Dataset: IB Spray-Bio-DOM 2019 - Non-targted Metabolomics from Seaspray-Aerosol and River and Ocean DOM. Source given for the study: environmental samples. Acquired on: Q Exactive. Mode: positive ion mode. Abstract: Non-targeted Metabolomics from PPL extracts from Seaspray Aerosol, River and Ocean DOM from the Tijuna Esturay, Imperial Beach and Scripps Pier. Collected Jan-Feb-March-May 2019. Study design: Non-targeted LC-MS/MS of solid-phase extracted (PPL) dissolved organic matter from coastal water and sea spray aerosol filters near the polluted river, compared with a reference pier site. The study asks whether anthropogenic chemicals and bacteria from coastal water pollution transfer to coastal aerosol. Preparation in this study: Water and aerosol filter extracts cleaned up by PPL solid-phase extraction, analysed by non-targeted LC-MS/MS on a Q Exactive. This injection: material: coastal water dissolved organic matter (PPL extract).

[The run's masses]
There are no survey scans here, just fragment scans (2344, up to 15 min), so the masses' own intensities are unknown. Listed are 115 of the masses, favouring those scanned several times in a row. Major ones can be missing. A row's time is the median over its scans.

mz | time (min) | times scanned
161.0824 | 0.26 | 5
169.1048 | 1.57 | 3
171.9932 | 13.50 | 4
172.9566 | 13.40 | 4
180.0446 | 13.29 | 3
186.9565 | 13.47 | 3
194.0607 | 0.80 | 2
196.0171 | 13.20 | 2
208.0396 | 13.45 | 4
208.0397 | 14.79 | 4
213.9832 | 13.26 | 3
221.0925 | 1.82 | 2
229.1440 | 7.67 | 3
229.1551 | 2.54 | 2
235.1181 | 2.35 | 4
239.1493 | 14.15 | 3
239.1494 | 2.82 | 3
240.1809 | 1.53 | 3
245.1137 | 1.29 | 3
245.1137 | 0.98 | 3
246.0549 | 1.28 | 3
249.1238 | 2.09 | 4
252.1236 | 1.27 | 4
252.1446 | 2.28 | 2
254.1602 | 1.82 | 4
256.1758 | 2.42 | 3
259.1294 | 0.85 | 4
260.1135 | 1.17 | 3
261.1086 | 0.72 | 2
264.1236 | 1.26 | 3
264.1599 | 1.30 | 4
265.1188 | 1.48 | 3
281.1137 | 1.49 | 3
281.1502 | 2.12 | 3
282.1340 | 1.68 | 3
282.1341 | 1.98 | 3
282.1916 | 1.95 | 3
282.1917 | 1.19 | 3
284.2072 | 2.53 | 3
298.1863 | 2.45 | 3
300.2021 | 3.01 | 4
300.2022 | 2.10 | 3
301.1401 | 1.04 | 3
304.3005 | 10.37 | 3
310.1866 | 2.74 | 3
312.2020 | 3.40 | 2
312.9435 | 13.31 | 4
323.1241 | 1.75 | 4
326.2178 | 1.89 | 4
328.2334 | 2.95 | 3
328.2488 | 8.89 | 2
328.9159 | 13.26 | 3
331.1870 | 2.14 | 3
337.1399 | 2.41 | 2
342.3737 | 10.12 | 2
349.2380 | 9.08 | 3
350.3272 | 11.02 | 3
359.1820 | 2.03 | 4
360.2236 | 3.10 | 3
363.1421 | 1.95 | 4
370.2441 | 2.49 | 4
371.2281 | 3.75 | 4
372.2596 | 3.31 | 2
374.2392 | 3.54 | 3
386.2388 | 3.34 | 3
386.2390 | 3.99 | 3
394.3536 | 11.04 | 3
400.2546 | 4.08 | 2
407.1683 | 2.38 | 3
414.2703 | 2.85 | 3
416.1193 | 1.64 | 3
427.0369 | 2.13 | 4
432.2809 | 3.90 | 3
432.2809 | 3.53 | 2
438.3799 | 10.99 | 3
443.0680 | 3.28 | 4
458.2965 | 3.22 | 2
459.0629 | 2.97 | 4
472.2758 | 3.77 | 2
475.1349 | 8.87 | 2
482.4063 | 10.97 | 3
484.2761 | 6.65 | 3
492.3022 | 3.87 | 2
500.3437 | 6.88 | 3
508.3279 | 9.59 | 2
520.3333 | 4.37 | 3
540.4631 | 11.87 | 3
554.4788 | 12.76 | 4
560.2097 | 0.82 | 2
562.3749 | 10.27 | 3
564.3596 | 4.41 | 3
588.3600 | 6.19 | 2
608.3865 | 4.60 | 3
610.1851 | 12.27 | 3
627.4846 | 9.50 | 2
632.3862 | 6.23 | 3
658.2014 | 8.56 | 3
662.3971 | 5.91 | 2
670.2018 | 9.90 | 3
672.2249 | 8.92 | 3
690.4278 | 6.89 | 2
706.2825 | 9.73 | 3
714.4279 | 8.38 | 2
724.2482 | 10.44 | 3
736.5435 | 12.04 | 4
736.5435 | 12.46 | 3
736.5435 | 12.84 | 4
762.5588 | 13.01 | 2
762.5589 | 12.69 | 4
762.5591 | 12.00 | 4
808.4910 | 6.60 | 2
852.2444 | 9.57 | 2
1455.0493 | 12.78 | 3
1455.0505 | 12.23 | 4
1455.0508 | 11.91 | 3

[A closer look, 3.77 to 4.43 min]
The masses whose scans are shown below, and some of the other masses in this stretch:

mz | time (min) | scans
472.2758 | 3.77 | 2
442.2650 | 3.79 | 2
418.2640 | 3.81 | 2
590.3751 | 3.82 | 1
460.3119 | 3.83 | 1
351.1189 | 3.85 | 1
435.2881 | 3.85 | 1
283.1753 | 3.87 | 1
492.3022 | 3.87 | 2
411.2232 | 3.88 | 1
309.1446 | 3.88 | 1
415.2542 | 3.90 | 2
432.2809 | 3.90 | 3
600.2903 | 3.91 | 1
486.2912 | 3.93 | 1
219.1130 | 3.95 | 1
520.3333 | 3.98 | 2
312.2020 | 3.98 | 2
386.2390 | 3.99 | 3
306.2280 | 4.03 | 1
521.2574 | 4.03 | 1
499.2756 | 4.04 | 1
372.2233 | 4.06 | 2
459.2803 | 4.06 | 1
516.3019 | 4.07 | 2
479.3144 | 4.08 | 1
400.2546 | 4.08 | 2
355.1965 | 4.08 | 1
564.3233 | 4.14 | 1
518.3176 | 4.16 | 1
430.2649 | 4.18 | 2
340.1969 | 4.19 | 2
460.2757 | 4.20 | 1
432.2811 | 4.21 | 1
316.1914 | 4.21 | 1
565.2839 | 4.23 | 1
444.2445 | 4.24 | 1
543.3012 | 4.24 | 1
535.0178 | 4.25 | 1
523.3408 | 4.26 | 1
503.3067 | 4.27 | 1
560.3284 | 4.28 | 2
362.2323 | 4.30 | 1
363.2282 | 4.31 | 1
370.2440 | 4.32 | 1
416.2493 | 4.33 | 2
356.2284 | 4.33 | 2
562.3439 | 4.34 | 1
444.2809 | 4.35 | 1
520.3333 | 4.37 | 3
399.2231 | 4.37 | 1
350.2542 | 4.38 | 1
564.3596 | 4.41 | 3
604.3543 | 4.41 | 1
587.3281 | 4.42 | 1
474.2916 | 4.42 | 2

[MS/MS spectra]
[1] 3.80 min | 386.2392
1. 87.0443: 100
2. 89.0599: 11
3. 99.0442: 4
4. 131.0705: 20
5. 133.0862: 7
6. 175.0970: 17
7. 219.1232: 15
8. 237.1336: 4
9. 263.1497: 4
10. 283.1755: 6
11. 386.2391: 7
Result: C16H36NO9+; most likely C16H32O9 as [M+NH4]+. No structure assigned. Confidence 0.96.
Annotated peaks:
  m/z 386.2391 C16H36NO9+ (precursor)
  m/z 283.1755 C12H27O7+
  m/z 237.1336 C10H21O6+
  m/z 175.0970 C8H15O4+
  m/z 131.0705 C6H11O3+
  m/z 99.0442 C5H7O2+
  m/z 89.0599 C4H9O2+
  m/z 87.0443 C4H7O2+

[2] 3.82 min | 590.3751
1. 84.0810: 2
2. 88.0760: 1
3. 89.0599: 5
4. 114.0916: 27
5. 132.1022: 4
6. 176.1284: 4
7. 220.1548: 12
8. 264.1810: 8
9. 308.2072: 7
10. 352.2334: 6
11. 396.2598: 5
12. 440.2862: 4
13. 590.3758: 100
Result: Tentative composition C26H56NO13+. Confidence 0.53.
Annotated peaks:
  m/z 590.3758 C26H56NO13+ (precursor)
  m/z 440.2862 C20H42NO9+
  m/z 396.2598 C18H38NO8+
  m/z 352.2334 C16H34NO7+
  m/z 308.2072 C14H30NO6+
  m/z 264.1810 C12H26NO5+
  m/z 220.1548 C10H22NO4+
  m/z 176.1284 C8H18NO3+
  m/z 132.1022 C6H14NO2+
  m/z 114.0916 C6H12NO+
  m/z 89.0599 C4H9O2+
  m/z 88.0760 C4H10NO+
  m/z 84.0810 C5H10N+
Structure candidates for C26H55NO13 [M+H]+, most likely first:
  OCCOCCOCCOCCOCCOCCNCCOCCOCCOCCOCCOCCOCCO, p=0.06
  NCCOCCOCCOCCOCCOCCOCCOCCOCCOCCOCCOCCOCCO, p=0.05
  not listed, p=0.89

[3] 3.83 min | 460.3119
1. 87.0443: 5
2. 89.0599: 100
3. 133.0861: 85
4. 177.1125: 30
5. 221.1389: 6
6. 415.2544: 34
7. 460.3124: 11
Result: [M+NH4]+ of C20H42O10; best candidate, uncertain: PEG-10EO, CCOCCOCCOCCOCCOCCOCCOCCOCCOCCO. Confidence 0.55. Likely class: Organooxygen compounds.
Annotated peaks:
  m/z 460.3124 C20H46NO10+ (precursor)
  m/z 415.2544 C18H39O10+ (loss of C2H7N)
  m/z 221.1389 C10H21O5+
  m/z 177.1125 C8H17O4+
  m/z 89.0599 C4H9O2+
  m/z 87.0443 C4H7O2+
Structure candidates for C20H42O10 [M+NH4]+, most likely first:
  PEG-10EO, CCOCCOCCOCCOCCOCCOCCOCCOCCOCCO, p=0.55
  not listed, p=0.45

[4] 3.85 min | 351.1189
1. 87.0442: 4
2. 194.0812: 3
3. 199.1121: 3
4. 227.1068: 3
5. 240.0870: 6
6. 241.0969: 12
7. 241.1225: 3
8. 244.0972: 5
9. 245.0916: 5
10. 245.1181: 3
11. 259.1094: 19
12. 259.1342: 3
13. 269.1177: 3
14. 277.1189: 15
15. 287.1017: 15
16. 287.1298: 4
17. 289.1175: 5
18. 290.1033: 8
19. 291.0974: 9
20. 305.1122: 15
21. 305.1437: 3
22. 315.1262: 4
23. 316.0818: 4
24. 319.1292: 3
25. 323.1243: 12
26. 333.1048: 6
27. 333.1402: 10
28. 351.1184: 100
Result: Tentative composition C16H19N2O7+. Confidence 0.75.
Annotated peaks:
  m/z 351.1184 C16H19N2O7+ (precursor)
  m/z 323.1243 C15H19N2O6+ (loss of CO)
  m/z 316.0818 C16H14NO6+ (loss of H2O + NH3)
  m/z 291.0974 C14H15N2O5+ (loss of C2H4O2)
  m/z 290.1033 C15H16NO5+ (loss of CH3NO2)
  m/z 277.1189 C14H17N2O4+ (loss of C2H2O3)
  m/z 245.1181 C15H17O3+
  m/z 245.0916 C13H13N2O3+
  m/z 244.0972 C14H14NO3+
  m/z 241.0969 C14H13N2O2+
  m/z 240.0870 C11H14NO5+
  m/z 227.1068 C15H15O2+
  m/z 199.1121 C14H15O+
  m/z 194.0812 C10H12NO3+
  m/z 87.0442 C4H7O2+

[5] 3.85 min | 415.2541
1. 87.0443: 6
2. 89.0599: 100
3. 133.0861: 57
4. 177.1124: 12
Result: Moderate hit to Nonaethylene glycol, O(CCOCCOCCOCCO)CCOCCOCCOCCOCCO; C18H38O10 as [M+H]+. The formula is firmer than the structure. (Organic oxygen compounds / Organooxygen compounds).
Annotated peaks:
  m/z 177.1124 C8H17O4+
  m/z 89.0599 C4H9O2+
  m/z 87.0443 C4H7O2+

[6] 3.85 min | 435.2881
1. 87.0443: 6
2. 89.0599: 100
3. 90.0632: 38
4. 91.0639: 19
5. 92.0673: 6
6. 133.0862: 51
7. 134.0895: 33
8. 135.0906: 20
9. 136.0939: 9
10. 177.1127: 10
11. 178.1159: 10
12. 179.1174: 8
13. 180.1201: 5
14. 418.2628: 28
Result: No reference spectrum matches. Formula: undetermined. Neutral losses: NH3 to 418.2628. Small ions: 89.0599 C4H9O2+, 87.0443 C4H7O2+. Commonly read as 89.0599 (polyethylene glycol unit), though other structures fit.

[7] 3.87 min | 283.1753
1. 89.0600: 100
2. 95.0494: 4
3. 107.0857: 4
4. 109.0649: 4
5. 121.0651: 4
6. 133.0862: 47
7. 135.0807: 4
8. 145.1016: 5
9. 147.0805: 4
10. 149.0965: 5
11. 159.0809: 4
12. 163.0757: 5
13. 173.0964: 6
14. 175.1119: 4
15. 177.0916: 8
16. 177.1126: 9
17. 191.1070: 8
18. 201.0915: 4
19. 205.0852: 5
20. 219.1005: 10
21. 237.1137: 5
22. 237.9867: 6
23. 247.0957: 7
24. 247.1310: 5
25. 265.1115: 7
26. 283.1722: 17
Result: [M+H]+ of C12H26O7; best candidate, uncertain: Hexaethylene glycol, OCCOCCOCCOCCOCCOCCO. Confidence 0.62. Likely class: Organooxygen compounds.
Annotated peaks:
  m/z 177.1126 C8H17O4+
  m/z 149.0965 C10H13O+
  m/z 147.0805 C10H11O+
  m/z 145.1016 C11H13+
  m/z 135.0807 C9H11O+
  m/z 121.0651 C8H9O+
  m/z 109.0649 C7H9O+
  m/z 107.0857 C8H11+
  m/z 95.0494 C6H7O+
  m/z 89.0600 C4H9O2+
Structure candidates for C12H26O7 [M+H]+, most likely first:
  Hexaethylene glycol, OCCOCCOCCOCCOCCOCCO, p=0.62
  not listed, p=0.38

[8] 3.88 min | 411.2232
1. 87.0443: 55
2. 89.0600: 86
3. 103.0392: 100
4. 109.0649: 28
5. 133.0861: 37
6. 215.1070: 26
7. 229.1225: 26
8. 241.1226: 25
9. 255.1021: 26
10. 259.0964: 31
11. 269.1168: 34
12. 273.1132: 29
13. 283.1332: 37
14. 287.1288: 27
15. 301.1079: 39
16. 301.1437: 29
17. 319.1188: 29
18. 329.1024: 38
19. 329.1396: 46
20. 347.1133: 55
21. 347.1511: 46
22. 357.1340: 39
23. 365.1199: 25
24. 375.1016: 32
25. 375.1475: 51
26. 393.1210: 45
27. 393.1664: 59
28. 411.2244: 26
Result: Tentative composition C18H35O10+. Much of the strong signal is not assigned to this ion.

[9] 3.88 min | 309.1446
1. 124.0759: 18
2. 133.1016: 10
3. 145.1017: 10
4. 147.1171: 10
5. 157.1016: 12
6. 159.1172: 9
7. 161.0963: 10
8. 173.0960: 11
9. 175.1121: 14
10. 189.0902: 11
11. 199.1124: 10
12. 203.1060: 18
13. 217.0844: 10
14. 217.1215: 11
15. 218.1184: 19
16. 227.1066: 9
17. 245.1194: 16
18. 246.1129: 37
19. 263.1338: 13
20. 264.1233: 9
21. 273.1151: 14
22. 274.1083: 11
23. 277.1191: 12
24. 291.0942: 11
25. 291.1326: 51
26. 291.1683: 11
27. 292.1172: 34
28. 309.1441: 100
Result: Composition C15H21N2O5+; not identified further. Confidence 0.99.
Annotated peaks:
  m/z 309.1441 C15H21N2O5+ (precursor)
  m/z 277.1191 C14H17N2O4+ (loss of CH4O)
  m/z 274.1083 C15H16NO4+ (loss of H2O + NH3)
  m/z 264.1233 C14H18NO4+ (loss of CH3NO)
  m/z 246.1129 C14H16NO3+ (loss of CH5NO2)
  m/z 218.1184 C13H16NO2+ (loss of C2H5NO3)
  m/z 199.1124 C14H15O+
  m/z 175.1121 C12H15O+
  m/z 173.0960 C12H13O+
  m/z 161.0963 C11H13O+
  m/z 159.1172 C12H15+
  m/z 157.1016 C12H13+
  m/z 147.1171 C11H15+
  m/z 145.1017 C11H13+
  m/z 124.0759 C7H10NO+

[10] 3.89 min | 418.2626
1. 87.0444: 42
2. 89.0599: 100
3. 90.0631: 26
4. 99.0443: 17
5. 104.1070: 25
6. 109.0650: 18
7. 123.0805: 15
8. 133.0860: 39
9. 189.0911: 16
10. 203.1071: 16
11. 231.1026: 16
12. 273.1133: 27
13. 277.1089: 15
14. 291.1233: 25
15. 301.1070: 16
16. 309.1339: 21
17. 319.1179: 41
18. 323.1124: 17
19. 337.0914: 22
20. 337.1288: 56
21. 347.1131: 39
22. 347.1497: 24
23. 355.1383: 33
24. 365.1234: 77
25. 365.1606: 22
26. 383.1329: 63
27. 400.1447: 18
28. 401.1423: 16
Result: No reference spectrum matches. Formula: undetermined. Small ions: 123.0805 C8H11O+, 109.0650 C7H9O+, 104.1070 C5H14NO+, 99.0443 C5H7O2+, 89.0599 C4H9O2+, 87.0444 C4H7O2+. Commonly read as 104.1070 (choline), 89.0599 (polyethylene glycol unit), though other structures fit.

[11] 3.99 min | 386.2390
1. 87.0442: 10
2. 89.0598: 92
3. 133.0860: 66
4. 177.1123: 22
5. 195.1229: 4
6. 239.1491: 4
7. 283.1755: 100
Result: C16H36NO9+; most likely C16H32O9 as [M+NH4]+. No structure assigned. Confidence 0.94.
Annotated peaks:
  m/z 283.1755 C12H27O7+
  m/z 239.1491 C10H23O6+
  m/z 195.1229 C8H19O5+
  m/z 177.1123 C8H17O4+
  m/z 89.0598 C4H9O2+
  m/z 87.0442 C4H7O2+
Structure candidates for C16H32O9 [M+NH4]+, most likely first:
  COC(=O)CCOCCOCCOCCOCCOCCOCCO, p=0.13
  not listed, p=0.87

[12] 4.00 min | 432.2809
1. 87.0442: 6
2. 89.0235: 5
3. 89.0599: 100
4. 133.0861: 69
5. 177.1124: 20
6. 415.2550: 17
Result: Appears at about the same time as scan 5, and the two masses fit one molecule, C18H38O10, as [M+H]+ there and [M+NH4]+ here. Likely Nonaethylene glycol, OCCOCCOCCOCCOCCOCCOCCOCCOCCO (C18H38O10, [M+NH4]+). Confidence 0.72. Likely class: Organooxygen compounds.
Annotated peaks:
  m/z 415.2550 C18H39O10+ (loss of NH3)
  m/z 177.1124 C8H17O4+ (*CCOCCOCCOCCO)
  m/z 89.0599 C4H9O2+ (*CCOCCO)
  m/z 89.0235 C3H5O3+
  m/z 87.0442 C4H7O2+
Structure candidates for C18H38O10 [M+NH4]+, most likely first:
  Nonaethylene glycol, OCCOCCOCCOCCOCCOCCOCCOCCOCCO, p=0.72
  not listed, p=0.28

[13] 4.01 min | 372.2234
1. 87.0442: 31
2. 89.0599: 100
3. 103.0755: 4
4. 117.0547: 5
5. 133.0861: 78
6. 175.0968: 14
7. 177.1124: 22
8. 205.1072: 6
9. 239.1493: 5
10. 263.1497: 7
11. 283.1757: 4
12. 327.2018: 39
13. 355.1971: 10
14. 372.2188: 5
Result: C15H34NO9+; most likely C15H30O9 as [M+NH4]+. No structure assigned. Confidence 0.95. Likely class: Carboxylic acids and derivatives.
Annotated peaks:
  m/z 355.1971 C15H31O9+ (loss of NH3)
  m/z 327.2018 C14H31O8+ (loss of CH3NO)
  m/z 283.1757 C12H27O7+ (loss of C3H7NO2)
  m/z 263.1497 C12H23O6+
  m/z 239.1493 C10H23O6+
  m/z 177.1124 C8H17O4+
  m/z 175.0968 C8H15O4+
  m/z 117.0547 C5H9O3+
  m/z 103.0755 C5H11O2+
  m/z 89.0599 C4H9O2+
  m/z 87.0442 C4H7O2+
Structure candidates for C15H30O9 [M+NH4]+, most likely first:
  O=C(O)CCOCCOCCOCCOCCOCCOCCO, p=0.43
  COC(=O)COCCOCCOCCOCCOCCOCCO, p=0.09
  not listed, p=0.48

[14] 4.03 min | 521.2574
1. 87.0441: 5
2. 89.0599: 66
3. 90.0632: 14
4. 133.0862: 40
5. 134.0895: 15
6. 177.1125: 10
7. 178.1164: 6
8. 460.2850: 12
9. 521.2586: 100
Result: C22H42NaO12+; most likely C22H42O12 as [M+Na]+. No structure assigned. This ion alone may not settle the call. Confidence 0.91.
Annotated peaks:
  m/z 521.2586 C22H42NaO12+ (precursor)
  m/z 177.1125 C8H17O4+
  m/z 89.0599 C4H9O2+
  m/z 87.0441 C4H7O2+

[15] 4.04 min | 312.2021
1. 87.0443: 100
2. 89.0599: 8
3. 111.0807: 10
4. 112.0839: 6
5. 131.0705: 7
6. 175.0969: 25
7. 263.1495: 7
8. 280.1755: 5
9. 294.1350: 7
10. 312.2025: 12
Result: C13H30NO7+; most likely C13H26O7 as [M+NH4]+. No structure assigned. Confidence 0.95. Likely class: Organooxygen compounds.
Annotated peaks:
  m/z 312.2025 C13H30NO7+ (precursor)
  m/z 280.1755 C12H26NO6+ (loss of CH4O)
  m/z 263.1495 C12H23O6+
  m/z 131.0705 C6H11O3+
  m/z 111.0807 C7H11O+
  m/z 89.0599 C4H9O2+
  m/z 87.0443 C4H7O2+
Structure candidates for C13H26O7 [M+NH4]+, most likely first:
  COCCOCCOCCOCCOCCOC(C)=O, p=0.18
  2-methoxy-1,4,7,10,13,16-hexaoxacyclooctadecane, COC1COCCOCCOCCOCCOCCO1, p=0.07
  COCCOCCOCCOCCOCCOCC=O, p=0.03
  not listed, p=0.72

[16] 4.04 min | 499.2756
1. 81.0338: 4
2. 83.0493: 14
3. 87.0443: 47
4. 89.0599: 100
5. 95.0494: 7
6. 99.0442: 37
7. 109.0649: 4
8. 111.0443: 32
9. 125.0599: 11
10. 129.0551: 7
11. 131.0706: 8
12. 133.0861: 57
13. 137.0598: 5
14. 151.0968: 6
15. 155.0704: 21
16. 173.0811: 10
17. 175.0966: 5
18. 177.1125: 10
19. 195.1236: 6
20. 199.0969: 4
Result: Appears at about the same time as scan 14, and together they fit one molecule, C22H42O12, as [M+Na]+ there and [M+H]+ here. So this ion is probably C22H43O12+.
Annotated peaks:
  m/z 199.0969 C10H15O4+
  m/z 195.1236 C8H19O5+
  m/z 177.1125 C8H17O4+
  m/z 175.0966 C8H15O4+
  m/z 173.0811 C8H13O4+
  m/z 155.0704 C8H11O3+
  m/z 151.0968 C6H15O4+
  m/z 137.0598 C8H9O2+
  m/z 131.0706 C6H11O3+
  m/z 129.0551 C6H9O3+
  m/z 125.0599 C7H9O2+
  m/z 111.0443 C6H7O2+
  m/z 109.0649 C7H9O+
  m/z 99.0442 C5H7O2+
  m/z 95.0494 C6H7O+
  m/z 89.0599 C4H9O2+
  m/z 87.0443 C4H7O2+
  m/z 83.0493 C5H7O+
  m/z 81.0338 C5H5O+
Structure candidates for C22H42O12 [M+H]+, most likely first:
  OCCOCCOCCOCCOC1COC2C(OCCOCCOCCOCCO)COC12, p=0.43
  O=C(CCCCC(=O)OCCOCCOCCOCCO)OCCOCCOCCOCCO, p=0.11
  not listed, p=0.46

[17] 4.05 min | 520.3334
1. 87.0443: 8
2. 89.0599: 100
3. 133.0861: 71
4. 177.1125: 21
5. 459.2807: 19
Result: undecaethylene glycol, C22H46O12, [M+NH4]+, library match (level 2). SMILES OCCOCCOCCOCCOCCOCCOCCOCCOCCOCCOCCO Isomers are not excluded. Class: Organic oxygen compounds / Organooxygen compounds.
Annotated peaks:
  m/z 177.1125 C8H17O4+ (*CCOCCOCCOCCO)
  m/z 89.0599 C4H9O2+ (*CCOCCO)
  m/z 87.0443 C4H7O2+

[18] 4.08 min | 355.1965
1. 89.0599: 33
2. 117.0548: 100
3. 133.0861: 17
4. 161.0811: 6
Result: Appears at about the same time as scan 13, and together they fit one molecule, C15H30O9, as [M+NH4]+ there and [M+H]+ here. [M+H]+ of C15H30O9; best candidate, uncertain: COC(=O)COCCOCCOCCOCCOCCOCCO. Confidence 0.62. Likely class: Carboxylic acids and derivatives.
Annotated peaks:
  m/z 161.0811 C7H13O4+
  m/z 117.0548 C5H9O3+
  m/z 89.0599 C4H9O2+
Structure candidates for C15H30O9 [M+H]+, most likely first:
  COC(=O)COCCOCCOCCOCCOCCOCCO, p=0.62
  not listed, p=0.38

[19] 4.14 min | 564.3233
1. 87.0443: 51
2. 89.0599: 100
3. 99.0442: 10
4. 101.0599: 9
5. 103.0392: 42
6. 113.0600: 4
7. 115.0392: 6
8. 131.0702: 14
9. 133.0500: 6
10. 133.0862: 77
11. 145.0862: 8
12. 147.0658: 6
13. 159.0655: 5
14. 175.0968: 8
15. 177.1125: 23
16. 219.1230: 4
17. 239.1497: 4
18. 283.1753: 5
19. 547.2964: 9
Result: C23H50NO14+; most likely C23H46O14 as [M+NH4]+. No structure assigned. Confidence 0.99. Likely class: Glycerolipids.
Annotated peaks:
  m/z 547.2964 C23H47O14+ (loss of NH3)
  m/z 283.1753 C12H27O7+
  m/z 239.1497 C10H23O6+
  m/z 219.1230 C10H19O5+
  m/z 177.1125 C8H17O4+
  m/z 175.0968 C8H15O4+
  m/z 159.0655 C7H11O4+
  m/z 147.0658 C6H11O4+
  m/z 145.0862 C7H13O3+
  m/z 133.0500 C5H9O4+
  m/z 131.0702 C6H11O3+
  m/z 115.0392 C5H7O3+
  m/z 113.0600 C6H9O2+
  m/z 103.0392 C4H7O3+
  m/z 101.0599 C5H9O2+
  m/z 99.0442 C5H7O2+
  m/z 89.0599 C4H9O2+
  m/z 87.0443 C4H7O2+

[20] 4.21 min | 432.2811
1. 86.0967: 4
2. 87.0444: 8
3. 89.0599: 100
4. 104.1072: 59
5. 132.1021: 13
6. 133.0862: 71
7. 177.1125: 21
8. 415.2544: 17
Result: Composition C18H42NO10+; not identified further. Confidence 1.00. Likely class: Organooxygen compounds.
Annotated peaks:
  m/z 415.2544 C18H39O10+ (loss of NH3)
  m/z 177.1125 C8H17O4+
  m/z 89.0599 C4H9O2+
  m/z 87.0444 C4H7O2+

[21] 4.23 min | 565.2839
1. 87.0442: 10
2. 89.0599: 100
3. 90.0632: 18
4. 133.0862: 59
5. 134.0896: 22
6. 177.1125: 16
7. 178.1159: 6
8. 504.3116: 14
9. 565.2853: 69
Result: C24H46NaO13+; most likely C24H46O13 as [M+Na]+. No structure assigned. This ion alone may not settle the call. Confidence 0.89.
Annotated peaks:
  m/z 565.2853 C24H46NaO13+ (precursor)
  m/z 177.1125 C8H17O4+
  m/z 89.0599 C4H9O2+
  m/z 87.0442 C4H7O2+

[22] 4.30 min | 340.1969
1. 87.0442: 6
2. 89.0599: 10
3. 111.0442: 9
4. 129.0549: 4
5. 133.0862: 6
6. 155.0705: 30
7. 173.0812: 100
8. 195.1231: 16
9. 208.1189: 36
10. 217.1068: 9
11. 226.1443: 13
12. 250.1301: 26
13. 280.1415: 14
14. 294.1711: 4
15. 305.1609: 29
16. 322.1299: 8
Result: Composition C14H30NO8+; not identified further. Confidence 1.00.
Annotated peaks:
  m/z 305.1609 C14H25O7+ (loss of H2O + NH3)
  m/z 226.1443 C12H20NO3+
  m/z 208.1189 C8H18NO5+
  m/z 195.1231 C8H19O5+
  m/z 173.0812 C8H13O4+
  m/z 155.0705 C8H11O3+
  m/z 129.0549 C6H9O3+
  m/z 111.0442 C6H7O2+
  m/z 89.0599 C4H9O2+
  m/z 87.0442 C4H7O2+

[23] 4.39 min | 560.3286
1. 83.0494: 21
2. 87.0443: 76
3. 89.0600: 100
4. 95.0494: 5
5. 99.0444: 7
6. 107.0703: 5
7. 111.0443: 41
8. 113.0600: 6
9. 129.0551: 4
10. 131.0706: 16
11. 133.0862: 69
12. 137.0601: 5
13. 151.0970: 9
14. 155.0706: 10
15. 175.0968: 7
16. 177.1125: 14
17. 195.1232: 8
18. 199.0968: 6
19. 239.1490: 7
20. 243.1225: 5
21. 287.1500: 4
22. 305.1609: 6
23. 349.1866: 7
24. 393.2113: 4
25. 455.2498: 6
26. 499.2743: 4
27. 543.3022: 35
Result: Appears at about the same time as scan 21, and the two masses fit one molecule, C24H46O13, as [M+Na]+ there and [M+NH4]+ here. The ion is then C24H50NO13+.
Annotated peaks:
  m/z 543.3022 C24H47O13+ (loss of NH3)
  m/z 499.2743 C22H43O12+ (loss of C2H7NO)
  m/z 455.2498 C20H39O11+
  m/z 305.1609 C14H25O7+
  m/z 287.1500 C14H23O6+
  m/z 243.1225 C12H19O5+
  m/z 239.1490 C10H23O6+
  m/z 199.0968 C10H15O4+
  m/z 195.1232 C8H19O5+
  m/z 177.1125 C8H17O4+
  m/z 175.0968 C8H15O4+
  m/z 155.0706 C8H11O3+
  m/z 151.0970 C6H15O4+
  m/z 137.0601 C8H9O2+
  m/z 131.0706 C6H11O3+
  m/z 129.0551 C6H9O3+
  m/z 113.0600 C6H9O2+
  m/z 111.0443 C6H7O2+
  m/z 107.0703 C4H11O3+
  m/z 99.0444 C5H7O2+
  m/z 95.0494 C6H7O+
  m/z 89.0600 C4H9O2+
  m/z 87.0443 C4H7O2+
  m/z 83.0494 C5H7O+

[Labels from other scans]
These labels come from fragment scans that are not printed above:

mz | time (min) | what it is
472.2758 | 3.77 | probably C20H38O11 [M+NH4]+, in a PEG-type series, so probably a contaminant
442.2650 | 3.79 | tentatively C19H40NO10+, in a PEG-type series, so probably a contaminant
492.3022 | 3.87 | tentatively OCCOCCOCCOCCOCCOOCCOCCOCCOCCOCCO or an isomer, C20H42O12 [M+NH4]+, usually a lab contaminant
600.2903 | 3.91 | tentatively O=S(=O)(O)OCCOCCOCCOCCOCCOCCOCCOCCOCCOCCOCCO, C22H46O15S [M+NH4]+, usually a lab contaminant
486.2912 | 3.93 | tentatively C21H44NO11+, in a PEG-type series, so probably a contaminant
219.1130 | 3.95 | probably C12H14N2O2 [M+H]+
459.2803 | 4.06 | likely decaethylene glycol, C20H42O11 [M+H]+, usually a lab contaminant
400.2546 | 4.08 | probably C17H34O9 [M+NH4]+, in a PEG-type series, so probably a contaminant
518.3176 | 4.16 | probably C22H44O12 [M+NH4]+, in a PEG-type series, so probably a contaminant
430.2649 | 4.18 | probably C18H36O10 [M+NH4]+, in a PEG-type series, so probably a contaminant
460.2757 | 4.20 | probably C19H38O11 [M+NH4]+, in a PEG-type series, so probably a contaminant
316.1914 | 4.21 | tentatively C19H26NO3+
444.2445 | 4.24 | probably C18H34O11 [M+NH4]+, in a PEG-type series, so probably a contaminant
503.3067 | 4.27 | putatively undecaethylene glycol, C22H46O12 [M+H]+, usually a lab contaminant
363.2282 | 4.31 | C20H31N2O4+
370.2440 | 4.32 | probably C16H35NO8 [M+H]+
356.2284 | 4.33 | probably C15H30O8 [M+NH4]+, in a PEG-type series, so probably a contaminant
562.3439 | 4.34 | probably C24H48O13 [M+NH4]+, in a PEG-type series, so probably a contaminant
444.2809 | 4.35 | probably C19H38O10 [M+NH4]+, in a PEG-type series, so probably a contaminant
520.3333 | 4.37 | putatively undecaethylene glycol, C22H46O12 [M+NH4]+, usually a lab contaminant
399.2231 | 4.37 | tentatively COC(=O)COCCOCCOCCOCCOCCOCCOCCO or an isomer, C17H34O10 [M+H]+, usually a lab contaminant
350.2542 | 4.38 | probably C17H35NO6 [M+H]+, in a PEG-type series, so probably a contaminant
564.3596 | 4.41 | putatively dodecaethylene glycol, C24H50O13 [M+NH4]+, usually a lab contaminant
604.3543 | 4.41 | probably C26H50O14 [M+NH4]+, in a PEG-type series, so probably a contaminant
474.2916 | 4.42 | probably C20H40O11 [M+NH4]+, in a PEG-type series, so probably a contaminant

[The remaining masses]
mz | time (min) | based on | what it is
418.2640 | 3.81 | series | probably an ethoxylated polymer, in a series 44.026 Da apart in neutral mass
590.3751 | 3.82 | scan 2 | tentatively C26H56NO13+, in a PEG-type series, so probably a contaminant
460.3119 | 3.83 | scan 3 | tentatively PEG-10EO, C20H42O10 [M+NH4]+, usually a lab contaminant
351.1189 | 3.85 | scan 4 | tentatively C16H19N2O7+
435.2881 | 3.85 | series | probably an ethoxylated polymer, in a series 44.026 Da apart in neutral mass
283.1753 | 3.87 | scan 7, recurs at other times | tentatively Hexaethylene glycol, C12H26O7 [M+H]+, usually a lab contaminant (perhaps background, or a peak's tail)
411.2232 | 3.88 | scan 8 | tentatively C18H35O10+ (the spectrum may be mixed), in a PEG-type series, so probably a contaminant
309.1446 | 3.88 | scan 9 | C15H21N2O5+
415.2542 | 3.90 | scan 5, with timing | probably [M+H]+ of the molecule that gives 432.2809 (likely Nonaethylene glycol), usually a lab contaminant
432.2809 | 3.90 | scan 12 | likely Nonaethylene glycol, C18H38O10 [M+NH4]+, usually a lab contaminant
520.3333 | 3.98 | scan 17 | putatively undecaethylene glycol, C22H46O12 [M+NH4]+, usually a lab contaminant
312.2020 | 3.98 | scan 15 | probably C13H26O7 [M+NH4]+, in a PEG-type series, so probably a contaminant
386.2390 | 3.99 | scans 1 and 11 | probably C16H32O9 [M+NH4]+, in a PEG-type series, so probably a contaminant
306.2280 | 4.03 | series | probably an ethoxylated polymer, in a series 44.026 Da apart in neutral mass
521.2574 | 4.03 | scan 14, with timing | probably [M+Na]+ of the molecule that gives 499.2756 (C22H42O12), in a PEG-type series, so probably a contaminant
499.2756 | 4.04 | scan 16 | probably C22H42O12 [M+H]+, in a PEG-type series, so probably a contaminant
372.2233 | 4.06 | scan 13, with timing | probably [M+NH4]+ of the molecule that gives 355.1965 (tentatively COC(=O)COCCOCCOCCOCCOCCOCCO), usually a lab contaminant
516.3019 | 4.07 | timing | probably [M+NH4]+ of the molecule that gives 499.2756 (C22H42O12), in a PEG-type series, so probably a contaminant
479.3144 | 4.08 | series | probably an ethoxylated polymer, in a series 44.026 Da apart in neutral mass
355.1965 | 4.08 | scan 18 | tentatively COC(=O)COCCOCCOCCOCCOCCOCCO, C15H30O9 [M+H]+, usually a lab contaminant
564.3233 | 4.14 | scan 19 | probably C23H46O14 [M+NH4]+, in a PEG-type series, so probably a contaminant
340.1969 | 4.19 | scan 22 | C14H30NO8+, in a PEG-type series, so probably a contaminant
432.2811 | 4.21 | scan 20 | C18H42NO10+, in a PEG-type series, so probably a contaminant
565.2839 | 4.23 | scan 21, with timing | probably [M+Na]+ of the molecule that gives 560.3284 (C24H46O13), in a PEG-type series, so probably a contaminant
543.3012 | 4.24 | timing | probably [M+H]+ of the molecule that gives 560.3284 (C24H46O13), in a PEG-type series, so probably a contaminant
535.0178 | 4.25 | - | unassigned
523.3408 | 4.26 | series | probably an ethoxylated polymer, in a series 44.026 Da apart in neutral mass
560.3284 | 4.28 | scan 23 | probably C24H46O13 [M+NH4]+, in a PEG-type series, so probably a contaminant
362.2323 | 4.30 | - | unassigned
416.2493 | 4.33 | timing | probably [M+NH4]+ of the molecule that gives 399.2231 (tentatively COC(=O)COCCOCCOCCOCCOCCOCCOCCO or an isomer), usually a lab contaminant
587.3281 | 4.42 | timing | probably [M+H]+ of the molecule that gives 604.3543 (C26H50O14), in a PEG-type series, so probably a contaminant

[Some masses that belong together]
- At 3.90 min, 2 masses probably come from one molecule, likely Nonaethylene glycol (C18H38O10), usually a lab contaminant: 432.2809 [M+NH4]+ and 415.2542 [M+H]+.
- At 4.04 min, 3 masses probably come from one molecule, C22H42O12, in a PEG-type series, so probably a contaminant: 499.2756 [M+H]+, 521.2574 [M+Na]+ and 516.3019 [M+NH4]+.
- At 4.08 min, 2 masses probably come from one molecule, tentatively COC(=O)COCCOCCOCCOCCOCCOCCO (C15H30O9), usually a lab contaminant: 355.1965 [M+H]+ and 372.2233 [M+NH4]+.
- At 4.28 min, 3 masses probably come from one molecule, C24H46O13, in a PEG-type series, so probably a contaminant: 560.3284 [M+NH4]+, 543.3012 [M+H]+ and 565.2839 [M+Na]+.
- At 4.37 min, 2 masses probably come from one molecule, tentatively COC(=O)COCCOCCOCCOCCOCCOCCOCCO or an isomer (C17H34O10), usually a lab contaminant: 399.2231 [M+H]+ and 416.2493 [M+NH4]+.
- At 4.41 min, 2 masses probably come from one molecule, C26H50O14, in a PEG-type series, so probably a contaminant: 604.3543 [M+NH4]+ and 587.3281 [M+H]+.